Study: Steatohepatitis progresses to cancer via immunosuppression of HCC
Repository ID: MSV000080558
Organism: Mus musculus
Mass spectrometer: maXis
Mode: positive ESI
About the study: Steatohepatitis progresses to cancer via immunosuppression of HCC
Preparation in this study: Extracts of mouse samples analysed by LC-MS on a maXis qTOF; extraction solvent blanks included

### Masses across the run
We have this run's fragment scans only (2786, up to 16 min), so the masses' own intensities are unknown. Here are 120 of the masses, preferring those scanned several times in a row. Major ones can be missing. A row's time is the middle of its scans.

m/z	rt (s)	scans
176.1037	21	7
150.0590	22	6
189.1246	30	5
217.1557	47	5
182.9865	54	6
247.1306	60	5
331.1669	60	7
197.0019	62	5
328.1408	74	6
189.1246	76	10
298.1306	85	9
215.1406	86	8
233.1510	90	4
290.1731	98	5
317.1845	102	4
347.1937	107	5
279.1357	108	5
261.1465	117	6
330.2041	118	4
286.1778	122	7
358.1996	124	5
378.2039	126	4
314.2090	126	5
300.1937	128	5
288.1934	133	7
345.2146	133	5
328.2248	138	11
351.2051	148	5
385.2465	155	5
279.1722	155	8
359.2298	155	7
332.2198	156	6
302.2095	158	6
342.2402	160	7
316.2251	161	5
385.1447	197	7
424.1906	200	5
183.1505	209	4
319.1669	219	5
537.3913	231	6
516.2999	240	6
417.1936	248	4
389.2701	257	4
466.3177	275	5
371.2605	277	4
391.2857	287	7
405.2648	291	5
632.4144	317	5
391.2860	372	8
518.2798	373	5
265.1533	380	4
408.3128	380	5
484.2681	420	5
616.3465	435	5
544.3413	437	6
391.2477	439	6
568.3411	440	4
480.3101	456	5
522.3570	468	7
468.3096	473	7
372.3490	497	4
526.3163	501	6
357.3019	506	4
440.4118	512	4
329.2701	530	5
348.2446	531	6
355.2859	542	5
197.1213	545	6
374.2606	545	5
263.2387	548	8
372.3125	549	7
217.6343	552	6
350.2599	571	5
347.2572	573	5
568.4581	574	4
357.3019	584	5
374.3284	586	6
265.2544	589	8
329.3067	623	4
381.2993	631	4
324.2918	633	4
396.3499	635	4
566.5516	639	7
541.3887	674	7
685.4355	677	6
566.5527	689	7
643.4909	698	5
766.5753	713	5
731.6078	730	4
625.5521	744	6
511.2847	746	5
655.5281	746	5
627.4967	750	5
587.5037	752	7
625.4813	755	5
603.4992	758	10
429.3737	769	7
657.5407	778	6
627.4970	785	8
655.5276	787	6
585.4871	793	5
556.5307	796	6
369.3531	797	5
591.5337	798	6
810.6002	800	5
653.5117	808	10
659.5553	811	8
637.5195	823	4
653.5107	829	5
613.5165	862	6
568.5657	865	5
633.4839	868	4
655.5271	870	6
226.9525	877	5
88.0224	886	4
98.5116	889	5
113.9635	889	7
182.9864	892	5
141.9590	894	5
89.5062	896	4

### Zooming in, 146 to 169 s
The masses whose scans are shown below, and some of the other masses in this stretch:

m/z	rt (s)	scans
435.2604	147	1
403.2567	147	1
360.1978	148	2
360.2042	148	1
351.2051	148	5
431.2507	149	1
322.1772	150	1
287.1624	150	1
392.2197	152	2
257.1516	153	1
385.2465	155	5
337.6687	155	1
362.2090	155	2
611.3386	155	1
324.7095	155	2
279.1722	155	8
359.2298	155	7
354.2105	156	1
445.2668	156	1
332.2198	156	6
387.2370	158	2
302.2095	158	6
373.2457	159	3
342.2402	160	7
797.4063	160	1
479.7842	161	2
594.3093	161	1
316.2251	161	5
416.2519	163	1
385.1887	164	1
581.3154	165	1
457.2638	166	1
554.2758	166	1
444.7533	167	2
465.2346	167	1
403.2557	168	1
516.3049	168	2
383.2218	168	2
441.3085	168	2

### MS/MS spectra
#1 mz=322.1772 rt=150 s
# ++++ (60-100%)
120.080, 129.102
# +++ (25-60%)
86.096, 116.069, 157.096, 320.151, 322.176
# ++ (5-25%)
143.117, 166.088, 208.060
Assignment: Likely formula C16H23N3O4 ([M+H]+, ion C16H24N3O4+).
Peak assignments:
- 86.096: C5H12N+
- 116.069: C5H10NO2+
- 120.080: C8H10N+
- 129.102: C6H13N2O+
- 143.117: C7H15N2O+
- 157.096: C7H13N2O2+
- 166.088: C9H12NO2+
- 208.060: C10H10NO4+
- 322.176: precursor
Ranked candidates for C16H23N3O4 [M+H]+:
- Val-Gly-Phe, CC(C)C(N)C(=O)NCC(=O)NC(Cc1ccccc1)C(=O)O (0.08)
- Gly-Phe-Val, CC(C)C(NC(=O)C(Cc1ccccc1)NC(=O)CN)C(=O)O (0.04)
- not listed (0.88)

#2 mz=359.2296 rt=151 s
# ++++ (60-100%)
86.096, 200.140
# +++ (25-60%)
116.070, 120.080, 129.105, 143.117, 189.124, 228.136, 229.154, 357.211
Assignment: Likely formula C16H30N4O5 ([M+H]+, ion C16H31N4O5+). A better scan would help confirm this.
Peak assignments:
- 86.096: C5H12N+
- 116.070: C5H10NO2+
- 120.080: C8H10N+
- 143.117: C7H15N2O+
- 189.124: C8H17N2O3+
- 200.140: C9H18N3O2+
- 229.154: C11H21N2O3+

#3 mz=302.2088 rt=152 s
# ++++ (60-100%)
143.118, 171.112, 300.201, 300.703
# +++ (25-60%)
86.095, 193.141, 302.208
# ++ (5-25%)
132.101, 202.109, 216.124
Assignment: Likely formula C14H27N3O4 ([M+H]+, ion C14H28N3O4+).
Peak assignments:
- 86.095: C5H12N+
- 132.101: C6H14NO2+
- 143.118: C7H15N2O+
- 171.112: C8H15N2O2+
- 202.109: C9H16NO4+
- 216.124: C10H18NO4+ loss of C4H10N2
- 302.208: precursor
Ranked candidates for C14H27N3O4 [M+H]+:
- Gly-Leu-Ile, CCC(C)C(NC(=O)C(CC(C)C)NC(=O)CN)C(=O)O (0.07)
- Gly-Leu-Leu, CC(C)CC(NC(=O)C(CC(C)C)NC(=O)CN)C(=O)O (0.05)
- CC(C)CC(N)C(=O)NCC(=O)NC(CC(C)C)C(=O)O (0.04)
- Gly-Ile-Leu, CCC(C)C(NC(=O)CN)C(=O)NC(CC(C)C)C(=O)O (0.04)
- Gly-Ile-Ile, CCC(C)C(NC(=O)C(NC(=O)CN)C(C)CC)C(=O)O (0.04)
- not listed (0.76)

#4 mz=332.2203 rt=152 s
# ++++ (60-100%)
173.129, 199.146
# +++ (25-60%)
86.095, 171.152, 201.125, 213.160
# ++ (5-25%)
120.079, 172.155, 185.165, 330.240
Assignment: Likely formula C15H29N3O5 ([M+H]+, ion C15H30N3O5+). A better scan would help confirm this.
Peak assignments:
- 86.095: C5H12N+
- 173.129: C8H17N2O2+
- 185.165: C10H21N2O+
- 199.146: C10H19N2O2+
- 201.125: C9H17N2O3+
- 213.160: C11H21N2O2+

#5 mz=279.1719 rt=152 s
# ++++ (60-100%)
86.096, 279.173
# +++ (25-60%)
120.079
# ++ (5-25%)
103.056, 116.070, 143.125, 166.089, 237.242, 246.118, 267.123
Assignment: Tentatively H-Ile-Phe, CCC(C)C(N)C(=O)NC(Cc1ccccc1)C(=O)O or a related isomer (C15H22N2O3, [M+H]+). Likely class: Carboxylic acids and derivatives.
Peak assignments:
- 86.096: C5H12N+
- 116.070: C5H10NO2+
- 279.173: precursor
Ranked candidates for C15H22N2O3 [M+H]+:
- H-Ile-Phe, CCC(C)C(N)C(=O)NC(Cc1ccccc1)C(=O)O (0.23)
- H-Leu-Phe-OH, CC(C)CC(N)C(=O)NC(Cc1ccccc1)C(=O)O (0.16)
- not listed (0.61)

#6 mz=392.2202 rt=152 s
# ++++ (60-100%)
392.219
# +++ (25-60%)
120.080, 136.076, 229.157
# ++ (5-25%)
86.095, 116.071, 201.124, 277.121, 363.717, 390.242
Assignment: Likely formula C20H29N3O5 ([M+H]+, ion C20H30N3O5+). A better scan would help confirm this.
Peak assignments:
- 116.071: C5H10NO2+
- 120.080: C8H10N+
- 136.076: C8H10NO+
- 201.124: C9H17N2O3+
- 229.157: C11H21N2O3+
- 392.219: precursor
Ranked candidates for C20H29N3O5 [M+H]+:
- Tyr-Pro-Ile, CCC(C)C(NC(=O)C1CCCN1C(=O)C(N)Cc1ccc(O)cc1)C(=O)O (0.06)
- Tyr-Pro-Leu, CC(C)CC(NC(=O)C1CCCN1C(=O)C(N)Cc1ccc(O)cc1)C(=O)O (0.05)
- not listed (0.89)

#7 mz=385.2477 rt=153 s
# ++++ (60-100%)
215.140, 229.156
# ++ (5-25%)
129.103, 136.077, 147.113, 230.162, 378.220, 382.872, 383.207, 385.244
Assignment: Likely formula C18H32N4O5 ([M+H]+, ion C18H33N4O5+).
Peak assignments:
- 129.103: C6H13N2O+
- 136.077: C8H10NO+
- 147.113: C6H15N2O2+
- 215.140: C10H19N2O3+
- 229.156: C11H21N2O3+
- 385.244: precursor

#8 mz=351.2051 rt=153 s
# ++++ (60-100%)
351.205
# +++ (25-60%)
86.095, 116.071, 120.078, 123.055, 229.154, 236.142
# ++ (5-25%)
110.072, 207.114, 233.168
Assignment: Likely formula C17H26N4O4 ([M+H]+, ion C17H27N4O4+). A better scan would help confirm this.
Peak assignments:
- 110.072: C5H8N3+
- 116.071: C5H10NO2+
- 123.055: C6H7N2O+
- 207.114: C11H15N2O2+
- 229.154: C11H21N2O3+
- 351.205: precursor

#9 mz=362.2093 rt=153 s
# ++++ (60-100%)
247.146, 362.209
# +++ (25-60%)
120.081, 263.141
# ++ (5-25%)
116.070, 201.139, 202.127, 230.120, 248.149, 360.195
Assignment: Tentatively Val-Phe-Pro, CC(C)C(N)C(=O)NC(Cc1ccccc1)C(=O)N1CCCC1C(=O)O or a related isomer (C19H27N3O4, [M+H]+). Likely class: Carboxylic acids and derivatives.
Peak assignments:
- 116.070: C5H10NO2+
- 120.081: C8H10N+
- 201.139: C13H17N2+
- 230.120: C14H16NO2+
- 247.146: C14H19N2O2+
- 263.141: C14H19N2O3+ loss of C5H9NO
- 362.209: precursor

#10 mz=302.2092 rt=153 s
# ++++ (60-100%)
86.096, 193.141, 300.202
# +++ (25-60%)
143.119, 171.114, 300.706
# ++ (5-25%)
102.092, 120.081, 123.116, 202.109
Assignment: Likely formula C14H27N3O4 ([M+H]+, ion C14H28N3O4+).
Peak assignments:
- 86.096: C5H12N+
- 102.092: C5H12NO+
- 120.081: C8H10N+
- 123.116: C9H15+
- 143.119: C7H15N2O+
- 171.114: C8H15N2O2+
- 202.109: C9H16NO4+

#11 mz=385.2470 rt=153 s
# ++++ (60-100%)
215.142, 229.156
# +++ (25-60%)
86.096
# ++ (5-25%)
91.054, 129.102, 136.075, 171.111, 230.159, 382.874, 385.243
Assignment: Likely formula C18H32N4O5 ([M+H]+, ion C18H33N4O5+).
Peak assignments:
- 86.096: C5H12N+
- 91.054: C7H7+
- 129.102: C6H13N2O+
- 215.142: C15H19O+
- 229.156: C11H21N2O3+
- 385.243: precursor

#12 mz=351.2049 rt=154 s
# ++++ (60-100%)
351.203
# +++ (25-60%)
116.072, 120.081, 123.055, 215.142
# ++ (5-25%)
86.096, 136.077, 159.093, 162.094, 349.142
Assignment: Likely formula C17H26N4O4 ([M+H]+, ion C17H27N4O4+). A better scan would help confirm this.
Peak assignments:
- 86.096: C5H12N+
- 116.072: C5H10NO2+
- 120.081: C8H10N+
- 123.055: C6H7N2O+
- 136.077: C8H10NO+
- 159.093: C10H11N2+
- 351.203: precursor

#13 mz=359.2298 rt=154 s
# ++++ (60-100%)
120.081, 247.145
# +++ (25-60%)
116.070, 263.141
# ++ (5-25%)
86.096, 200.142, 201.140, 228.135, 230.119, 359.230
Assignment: Best ion formula, uncertain: C16H31N4O5+.
Peak assignments:
- 86.096: C5H12N+
- 116.070: C5H10NO2+
- 120.081: C8H10N+
- 201.140: C13H17N2+
- 228.135: C10H18N3O3+
- 230.119: C14H16NO2+
- 247.145: C14H19N2O2+
- 263.141: C14H19N2O3+
- 359.230: precursor

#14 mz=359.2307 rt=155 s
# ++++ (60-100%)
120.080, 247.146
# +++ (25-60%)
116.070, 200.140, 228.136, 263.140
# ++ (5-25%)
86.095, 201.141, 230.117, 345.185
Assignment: Best ion formula, uncertain: C16H31N4O5+.
Peak assignments:
- 116.070: C5H10NO2+
- 120.080: C8H10N+
- 200.140: C9H18N3O2+
- 230.117: C14H16NO2+
- 247.146: C14H19N2O2+
- 263.140: C14H19N2O3+

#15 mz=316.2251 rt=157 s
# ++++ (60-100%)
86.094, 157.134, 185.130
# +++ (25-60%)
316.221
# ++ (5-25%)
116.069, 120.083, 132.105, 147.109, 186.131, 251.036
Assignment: Likely formula C15H29N3O4 ([M+H]+, ion C15H30N3O4+). A better scan would help confirm this.
Peak assignments:
- 157.134: C8H17N2O+
- 185.130: C9H17N2O2+
- 316.221: precursor
Ranked candidates for C15H29N3O4 [M+H]+:
- Leu-Ala-Leu, CC(C)CC(N)C(=O)NC(C)C(=O)NC(CC(C)C)C(=O)O (0.11)
- Ala-Ile-Ile, CCC(C)C(NC(=O)C(NC(=O)C(C)N)C(C)CC)C(=O)O (0.05)
- Ala-Leu-Leu, CC(C)CC(NC(=O)C(CC(C)C)NC(=O)C(C)N)C(=O)O (0.04)
- Ala-Ile-Leu, CCC(C)C(NC(=O)C(C)N)C(=O)NC(CC(C)C)C(=O)O (0.03)
- Ala-Leu-Ile, CCC(C)C(NC(=O)C(CC(C)C)NC(=O)C(C)N)C(=O)O (0.03)
- not listed (0.74)

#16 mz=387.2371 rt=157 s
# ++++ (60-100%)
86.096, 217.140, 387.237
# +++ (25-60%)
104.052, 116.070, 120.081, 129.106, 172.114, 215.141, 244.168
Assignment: By mass alone: 116.070 C5H10NO2+, 86.096 C5H12N+. Often a marker: 86.096 (leucine or isoleucine immonium); isomers are possible.

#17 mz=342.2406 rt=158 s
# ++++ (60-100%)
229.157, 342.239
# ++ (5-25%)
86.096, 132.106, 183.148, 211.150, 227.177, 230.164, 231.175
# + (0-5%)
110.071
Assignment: Likely diprotin A, CCC(C)C(N)C(=O)N1CCCC1C(=O)NC(C(=O)O)C(C)CC or a close isomer (C17H31N3O4, [M+H]+).
Peak assignments:
- 86.096: C5H12N+
- 110.071: C5H8N3+
- 183.148: C10H19N2O+
- 211.150: C16H19+
- 227.177: C12H23N2O2+
- 230.164: C14H20N3+
- 231.175: C16H23O+
- 342.239: precursor
Ranked candidates for C17H31N3O4 [M+H]+:
- diprotin A, CCC(C)C(N)C(=O)N1CCCC1C(=O)NC(C(=O)O)C(C)CC (0.31)
- Leu-Pro-Ile, CCC(C)C(NC(=O)C1CCCN1C(=O)C(N)CC(C)C)C(=O)O (0.06)
- Ile-Pro-Leu, CCC(C)C(N)C(=O)N1CCCC1C(=O)NC(CC(C)C)C(=O)O (0.04)
- Leu-Pro-Leu, CC(C)CC(N)C(=O)N1CCCC1C(=O)NC(CC(C)C)C(=O)O (0.03)
- not listed (0.56)

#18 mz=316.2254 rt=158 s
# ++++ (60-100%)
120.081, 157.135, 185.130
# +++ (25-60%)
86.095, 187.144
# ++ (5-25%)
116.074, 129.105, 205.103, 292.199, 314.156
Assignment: Likely formula C15H29N3O4 ([M+H]+, ion C15H30N3O4+). A better scan would help confirm this.
Peak assignments:
- 86.095: C5H12N+
- 120.081: C8H10N+
- 157.135: C8H17N2O+
- 185.130: C9H17N2O2+
- 187.144: C9H19N2O2+
Ranked candidates for C15H29N3O4 [M+H]+:
- Leu-Ala-Leu, CC(C)CC(N)C(=O)NC(C)C(=O)NC(CC(C)C)C(=O)O (0.11)
- Ala-Ile-Ile, CCC(C)C(NC(=O)C(NC(=O)C(C)N)C(C)CC)C(=O)O (0.05)
- Ala-Leu-Leu, CC(C)CC(NC(=O)C(CC(C)C)NC(=O)C(C)N)C(=O)O (0.04)
- Ala-Ile-Leu, CCC(C)C(NC(=O)C(C)N)C(=O)NC(CC(C)C)C(=O)O (0.03)
- Ala-Leu-Ile, CCC(C)C(NC(=O)C(CC(C)C)NC(=O)C(C)N)C(=O)O (0.03)
- not listed (0.74)

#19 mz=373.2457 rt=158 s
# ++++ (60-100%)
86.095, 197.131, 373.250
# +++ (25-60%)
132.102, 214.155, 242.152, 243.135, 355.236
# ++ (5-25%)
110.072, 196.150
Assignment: Neutral losses: H2O to 355.236. Formula candidates: C17H33N4O5+ 0.64. The first would be C17H32N4O5 as [M+H]+. Assuming C17H33N4O5+: peaks explained: 355.236 C17H31N4O4+, 243.135 C11H19N2O4+, 214.155 C10H20N3O2+, 197.131 C15H17+, 132.102 C6H14NO2+, 110.072 C5H8N3+, 86.095 C5H12N+.

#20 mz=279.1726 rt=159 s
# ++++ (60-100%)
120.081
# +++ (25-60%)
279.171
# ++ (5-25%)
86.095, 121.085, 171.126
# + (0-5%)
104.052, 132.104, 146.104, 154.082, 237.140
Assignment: Tentatively H-Phe-Leu-OH, CC(C)CC(NC(=O)C(N)Cc1ccccc1)C(=O)O or a related isomer (C15H22N2O3, [M+H]+).
Peak assignments:
- 86.095: C5H12N+
- 120.081: C8H10N+
- 132.104: C6H14NO2+
- 279.171: precursor

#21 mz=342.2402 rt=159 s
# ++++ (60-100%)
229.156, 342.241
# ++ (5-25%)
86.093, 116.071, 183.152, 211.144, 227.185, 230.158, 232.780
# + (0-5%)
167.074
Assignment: Tentatively diprotin A, CCC(C)C(N)C(=O)N1CCCC1C(=O)NC(C(=O)O)C(C)CC or a related isomer (C17H31N3O4, [M+H]+).
Peak assignments:
- 116.071: C5H10NO2+
- 211.144: C11H19N2O2+
- 229.156: C11H21N2O3+
- 342.241: precursor
Ranked candidates for C17H31N3O4 [M+H]+:
- diprotin A, CCC(C)C(N)C(=O)N1CCCC1C(=O)NC(C(=O)O)C(C)CC (0.23)
- CCC(C)C(N)C(=O)N1CCC(C(=O)NC(C(=O)O)C(C)C)CC1 (0.03)
- not listed (0.74)

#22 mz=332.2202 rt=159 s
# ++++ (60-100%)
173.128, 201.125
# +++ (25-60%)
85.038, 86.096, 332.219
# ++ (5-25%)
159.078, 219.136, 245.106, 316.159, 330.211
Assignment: Best ion formula, uncertain: C15H30N3O5+.
Peak assignments:
- 86.096: C5H12N+
- 159.078: C6H11N2O3+
- 173.128: C8H17N2O2+
- 201.125: C9H17N2O3+
- 219.136: C9H19N2O4+
- 332.219: precursor
Ranked candidates for C15H29N3O5 [M+H]+:
- Ser-Leu-Leu, CC(C)CC(NC(=O)C(CC(C)C)NC(=O)C(N)CO)C(=O)O (0.14)
- Ser-Ile-Ile, CCC(C)C(NC(=O)C(NC(=O)C(N)CO)C(C)CC)C(=O)O (0.08)
- Ser-Ile-Leu, CCC(C)C(NC(=O)C(N)CO)C(=O)NC(CC(C)C)C(=O)O (0.06)
- Ser-Leu-Ile, CCC(C)C(NC(=O)C(CC(C)C)NC(=O)C(N)CO)C(=O)O (0.06)
- not listed (0.66)

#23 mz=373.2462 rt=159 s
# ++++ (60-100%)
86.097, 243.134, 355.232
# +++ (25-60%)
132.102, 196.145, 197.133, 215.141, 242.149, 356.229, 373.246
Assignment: Best ion formula, uncertain: C17H33N4O5+.
Peak assignments:
- 86.097: C5H12N+
- 132.102: C6H14NO2+
- 196.145: C10H18N3O+
- 197.133: C15H17+
- 215.141: C10H19N2O3+
- 242.149: C11H20N3O3+
- 243.134: C11H19N2O4+
- 355.232: C17H31N4O4+ loss of H2O
- 373.246: precursor
Ranked candidates for C17H32N4O5 [M+H]+:
- Ile-Gln-Ile, CCC(C)C(N)C(=O)NC(CCC(N)=O)C(=O)NC(C(=O)O)C(C)CC (0.15)
- Ile-Gln-Leu, CCC(C)C(N)C(=O)NC(CCC(N)=O)C(=O)NC(CC(C)C)C(=O)O (0.11)
- Leu-Gln-Ile, CCC(C)C(NC(=O)C(CCC(N)=O)NC(=O)C(N)CC(C)C)C(=O)O (0.07)
- Leu-Gln-Leu, CC(C)CC(N)C(=O)NC(CCC(N)=O)C(=O)NC(CC(C)C)C(=O)O (0.04)
- not listed (0.63)

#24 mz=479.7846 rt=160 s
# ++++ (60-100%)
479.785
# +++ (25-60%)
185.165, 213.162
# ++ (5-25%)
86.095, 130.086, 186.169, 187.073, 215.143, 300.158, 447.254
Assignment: By mass alone: 86.095 C5H12N+. Often a marker: 86.095 (leucine or isoleucine immonium); isomers are possible.

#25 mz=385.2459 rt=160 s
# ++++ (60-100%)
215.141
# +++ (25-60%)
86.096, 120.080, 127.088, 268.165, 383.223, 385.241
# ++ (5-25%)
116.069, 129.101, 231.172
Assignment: Likely formula C18H32N4O5 ([M+H]+, ion C18H33N4O5+). A better scan would help confirm this.
Peak assignments:
- 86.096: C5H12N+
- 120.080: C8H10N+
- 127.088: C6H11N2O+
- 215.141: C10H19N2O3+
- 231.172: C11H23N2O3+
- 268.165: C13H22N3O3+
- 385.241: precursor

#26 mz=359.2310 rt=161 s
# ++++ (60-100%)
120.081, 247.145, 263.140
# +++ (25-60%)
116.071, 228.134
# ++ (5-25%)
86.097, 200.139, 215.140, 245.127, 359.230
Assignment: Best ion formula, uncertain: C16H31N4O5+.
Peak assignments:
- 86.097: C5H12N+
- 116.071: C5H10NO2+
- 120.081: C8H10N+
- 200.139: C9H18N3O2+
- 215.140: C10H19N2O3+
- 228.134: C10H18N3O3+
- 245.127: C14H17N2O2+
- 247.145: C14H19N2O2+
- 263.140: C14H19N2O3+
- 359.230: precursor

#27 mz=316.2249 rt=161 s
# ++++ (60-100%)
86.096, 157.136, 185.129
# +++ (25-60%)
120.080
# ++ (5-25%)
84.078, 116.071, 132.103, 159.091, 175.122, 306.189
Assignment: Likely formula C15H29N3O4 ([M+H]+, ion C15H30N3O4+). A better scan would help confirm this.
Peak assignments:
- 86.096: C5H12N+
- 116.071: C5H10NO2+
- 120.080: C8H10N+
- 132.103: C6H14NO2+
- 159.091: C10H11N2+
- 185.129: C9H17N2O2+

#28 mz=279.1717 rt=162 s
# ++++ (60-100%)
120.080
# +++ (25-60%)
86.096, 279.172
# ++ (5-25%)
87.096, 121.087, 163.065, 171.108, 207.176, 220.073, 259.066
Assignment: Likely formula C15H22N2O3 ([M+H]+, ion C15H23N2O3+).
Peak assignments:
- 86.096: C5H12N+
- 120.080: C8H10N+
- 207.176: C14H23O+ loss of CN2O2
- 279.172: precursor

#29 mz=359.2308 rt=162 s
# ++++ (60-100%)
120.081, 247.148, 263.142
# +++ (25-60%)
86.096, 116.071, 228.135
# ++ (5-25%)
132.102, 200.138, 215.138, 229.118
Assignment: Best ion formula, uncertain: C16H31N4O5+.
Peak assignments:
- 86.096: C5H12N+
- 116.071: C5H10NO2+
- 120.081: C8H10N+
- 132.102: C6H14NO2+
- 200.138: C9H18N3O2+
- 215.138: C10H19N2O3+
- 228.135: C10H18N3O3+
- 229.118: C10H17N2O4+
- 263.142: C14H19N2O3+

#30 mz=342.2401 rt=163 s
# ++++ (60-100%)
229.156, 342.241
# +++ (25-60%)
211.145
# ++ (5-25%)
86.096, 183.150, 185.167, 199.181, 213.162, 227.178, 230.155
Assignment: Tentatively diprotin A, CCC(C)C(N)C(=O)N1CCCC1C(=O)NC(C(=O)O)C(C)CC or a related isomer (C17H31N3O4, [M+H]+).
Peak assignments:
- 86.096: C5H12N+
- 183.150: C10H19N2O+
- 185.167: C10H21N2O+
- 199.181: C11H23N2O+
- 211.145: C11H19N2O2+
- 227.178: C12H23N2O2+
- 229.156: C11H21N2O3+
- 230.155: C15H20NO+
- 342.241: precursor
Ranked candidates for C17H31N3O4 [M+H]+:
- diprotin A, CCC(C)C(N)C(=O)N1CCCC1C(=O)NC(C(=O)O)C(C)CC (0.15)
- not listed (0.85)

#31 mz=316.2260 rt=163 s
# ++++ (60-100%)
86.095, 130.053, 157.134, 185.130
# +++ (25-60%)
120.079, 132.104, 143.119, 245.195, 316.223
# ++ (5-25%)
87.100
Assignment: Best ion formula, uncertain: C15H30N3O4+. A better scan would help confirm this.
Peak assignments:
- 86.095: C5H12N+
- 143.119: C7H15N2O+
- 157.134: C8H17N2O+
- 185.130: C9H17N2O2+
- 316.223: precursor
Ranked candidates for C15H29N3O4 [M+H]+:
- Leu-Ala-Leu, CC(C)CC(N)C(=O)NC(C)C(=O)NC(CC(C)C)C(=O)O (0.10)
- Ala-Ile-Ile, CCC(C)C(NC(=O)C(NC(=O)C(C)N)C(C)CC)C(=O)O (0.03)
- Ile-Ala-Ile, CCC(C)C(N)C(=O)NC(C)C(=O)NC(C(=O)O)C(C)CC (0.03)
- not listed (0.84)

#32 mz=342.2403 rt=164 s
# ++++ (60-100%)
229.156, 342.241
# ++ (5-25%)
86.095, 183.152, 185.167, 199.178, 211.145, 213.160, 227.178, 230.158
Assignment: Tentatively diprotin A, CCC(C)C(N)C(=O)N1CCCC1C(=O)NC(C(=O)O)C(C)CC or a related isomer (C17H31N3O4, [M+H]+).
Peak assignments:
- 86.095: C5H12N+
- 185.167: C10H21N2O+
- 211.145: C11H19N2O2+
- 213.160: C11H21N2O2+
- 227.178: C12H23N2O2+
- 229.156: C11H21N2O3+
- 342.241: precursor
Ranked candidates for C17H31N3O4 [M+H]+:
- diprotin A, CCC(C)C(N)C(=O)N1CCCC1C(=O)NC(C(=O)O)C(C)CC (0.15)
- not listed (0.85)

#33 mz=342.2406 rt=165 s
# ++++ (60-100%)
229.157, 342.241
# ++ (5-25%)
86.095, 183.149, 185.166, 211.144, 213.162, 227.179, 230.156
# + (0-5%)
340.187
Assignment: Tentatively diprotin A, CCC(C)C(N)C(=O)N1CCCC1C(=O)NC(C(=O)O)C(C)CC or a related isomer (C17H31N3O4, [M+H]+).
Peak assignments:
- 86.095: C5H12N+
- 183.149: C10H19N2O+
- 185.166: C10H21N2O+
- 211.144: C11H19N2O2+
- 213.162: C11H21N2O2+
- 229.157: C11H21N2O3+
- 230.156: C15H20NO+
- 342.241: precursor
Ranked candidates for C17H31N3O4 [M+H]+:
- diprotin A, CCC(C)C(N)C(=O)N1CCCC1C(=O)NC(C(=O)O)C(C)CC (0.16)
- not listed (0.84)

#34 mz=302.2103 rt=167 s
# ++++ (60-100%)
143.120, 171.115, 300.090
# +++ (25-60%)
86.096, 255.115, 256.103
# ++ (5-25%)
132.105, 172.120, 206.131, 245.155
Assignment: Composition C14H28N3O4+; not identified further. A better scan would help confirm this. Some main peaks are unassigned, so the spectrum may be mixed.

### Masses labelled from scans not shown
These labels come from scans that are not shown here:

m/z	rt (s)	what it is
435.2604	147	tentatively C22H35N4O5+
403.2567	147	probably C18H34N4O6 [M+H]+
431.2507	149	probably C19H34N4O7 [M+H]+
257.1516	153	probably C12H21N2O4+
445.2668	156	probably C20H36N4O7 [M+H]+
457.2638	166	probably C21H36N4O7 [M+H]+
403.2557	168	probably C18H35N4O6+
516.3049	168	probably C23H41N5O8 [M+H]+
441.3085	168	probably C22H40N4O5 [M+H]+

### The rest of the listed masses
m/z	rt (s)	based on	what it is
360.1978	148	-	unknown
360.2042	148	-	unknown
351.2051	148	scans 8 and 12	probably C17H26N4O4 [M+H]+
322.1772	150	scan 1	probably C16H23N3O4 [M+H]+
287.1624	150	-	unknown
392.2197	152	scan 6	probably C20H29N3O5 [M+H]+
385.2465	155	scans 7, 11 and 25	probably C18H32N4O5 [M+H]+
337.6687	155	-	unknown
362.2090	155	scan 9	tentatively Val-Phe-Pro or an isomer, C19H27N3O4 [M+H]+
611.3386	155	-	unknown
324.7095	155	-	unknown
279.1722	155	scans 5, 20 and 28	tentatively H-Ile-Phe or an isomer, C15H22N2O3 [M+H]+
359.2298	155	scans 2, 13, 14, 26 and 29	probably C16H30N4O5 [M+H]+
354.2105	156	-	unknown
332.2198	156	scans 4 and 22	probably C15H29N3O5 [M+H]+
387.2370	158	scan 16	unknown
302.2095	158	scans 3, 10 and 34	probably C14H27N3O4 [M+H]+
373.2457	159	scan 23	tentatively C17H33N4O5+
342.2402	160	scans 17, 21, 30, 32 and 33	likely diprotin A or an isomer, C17H31N3O4 [M+H]+
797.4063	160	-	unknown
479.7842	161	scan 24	unknown
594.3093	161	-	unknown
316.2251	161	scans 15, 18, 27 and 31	probably C15H29N3O4 [M+H]+
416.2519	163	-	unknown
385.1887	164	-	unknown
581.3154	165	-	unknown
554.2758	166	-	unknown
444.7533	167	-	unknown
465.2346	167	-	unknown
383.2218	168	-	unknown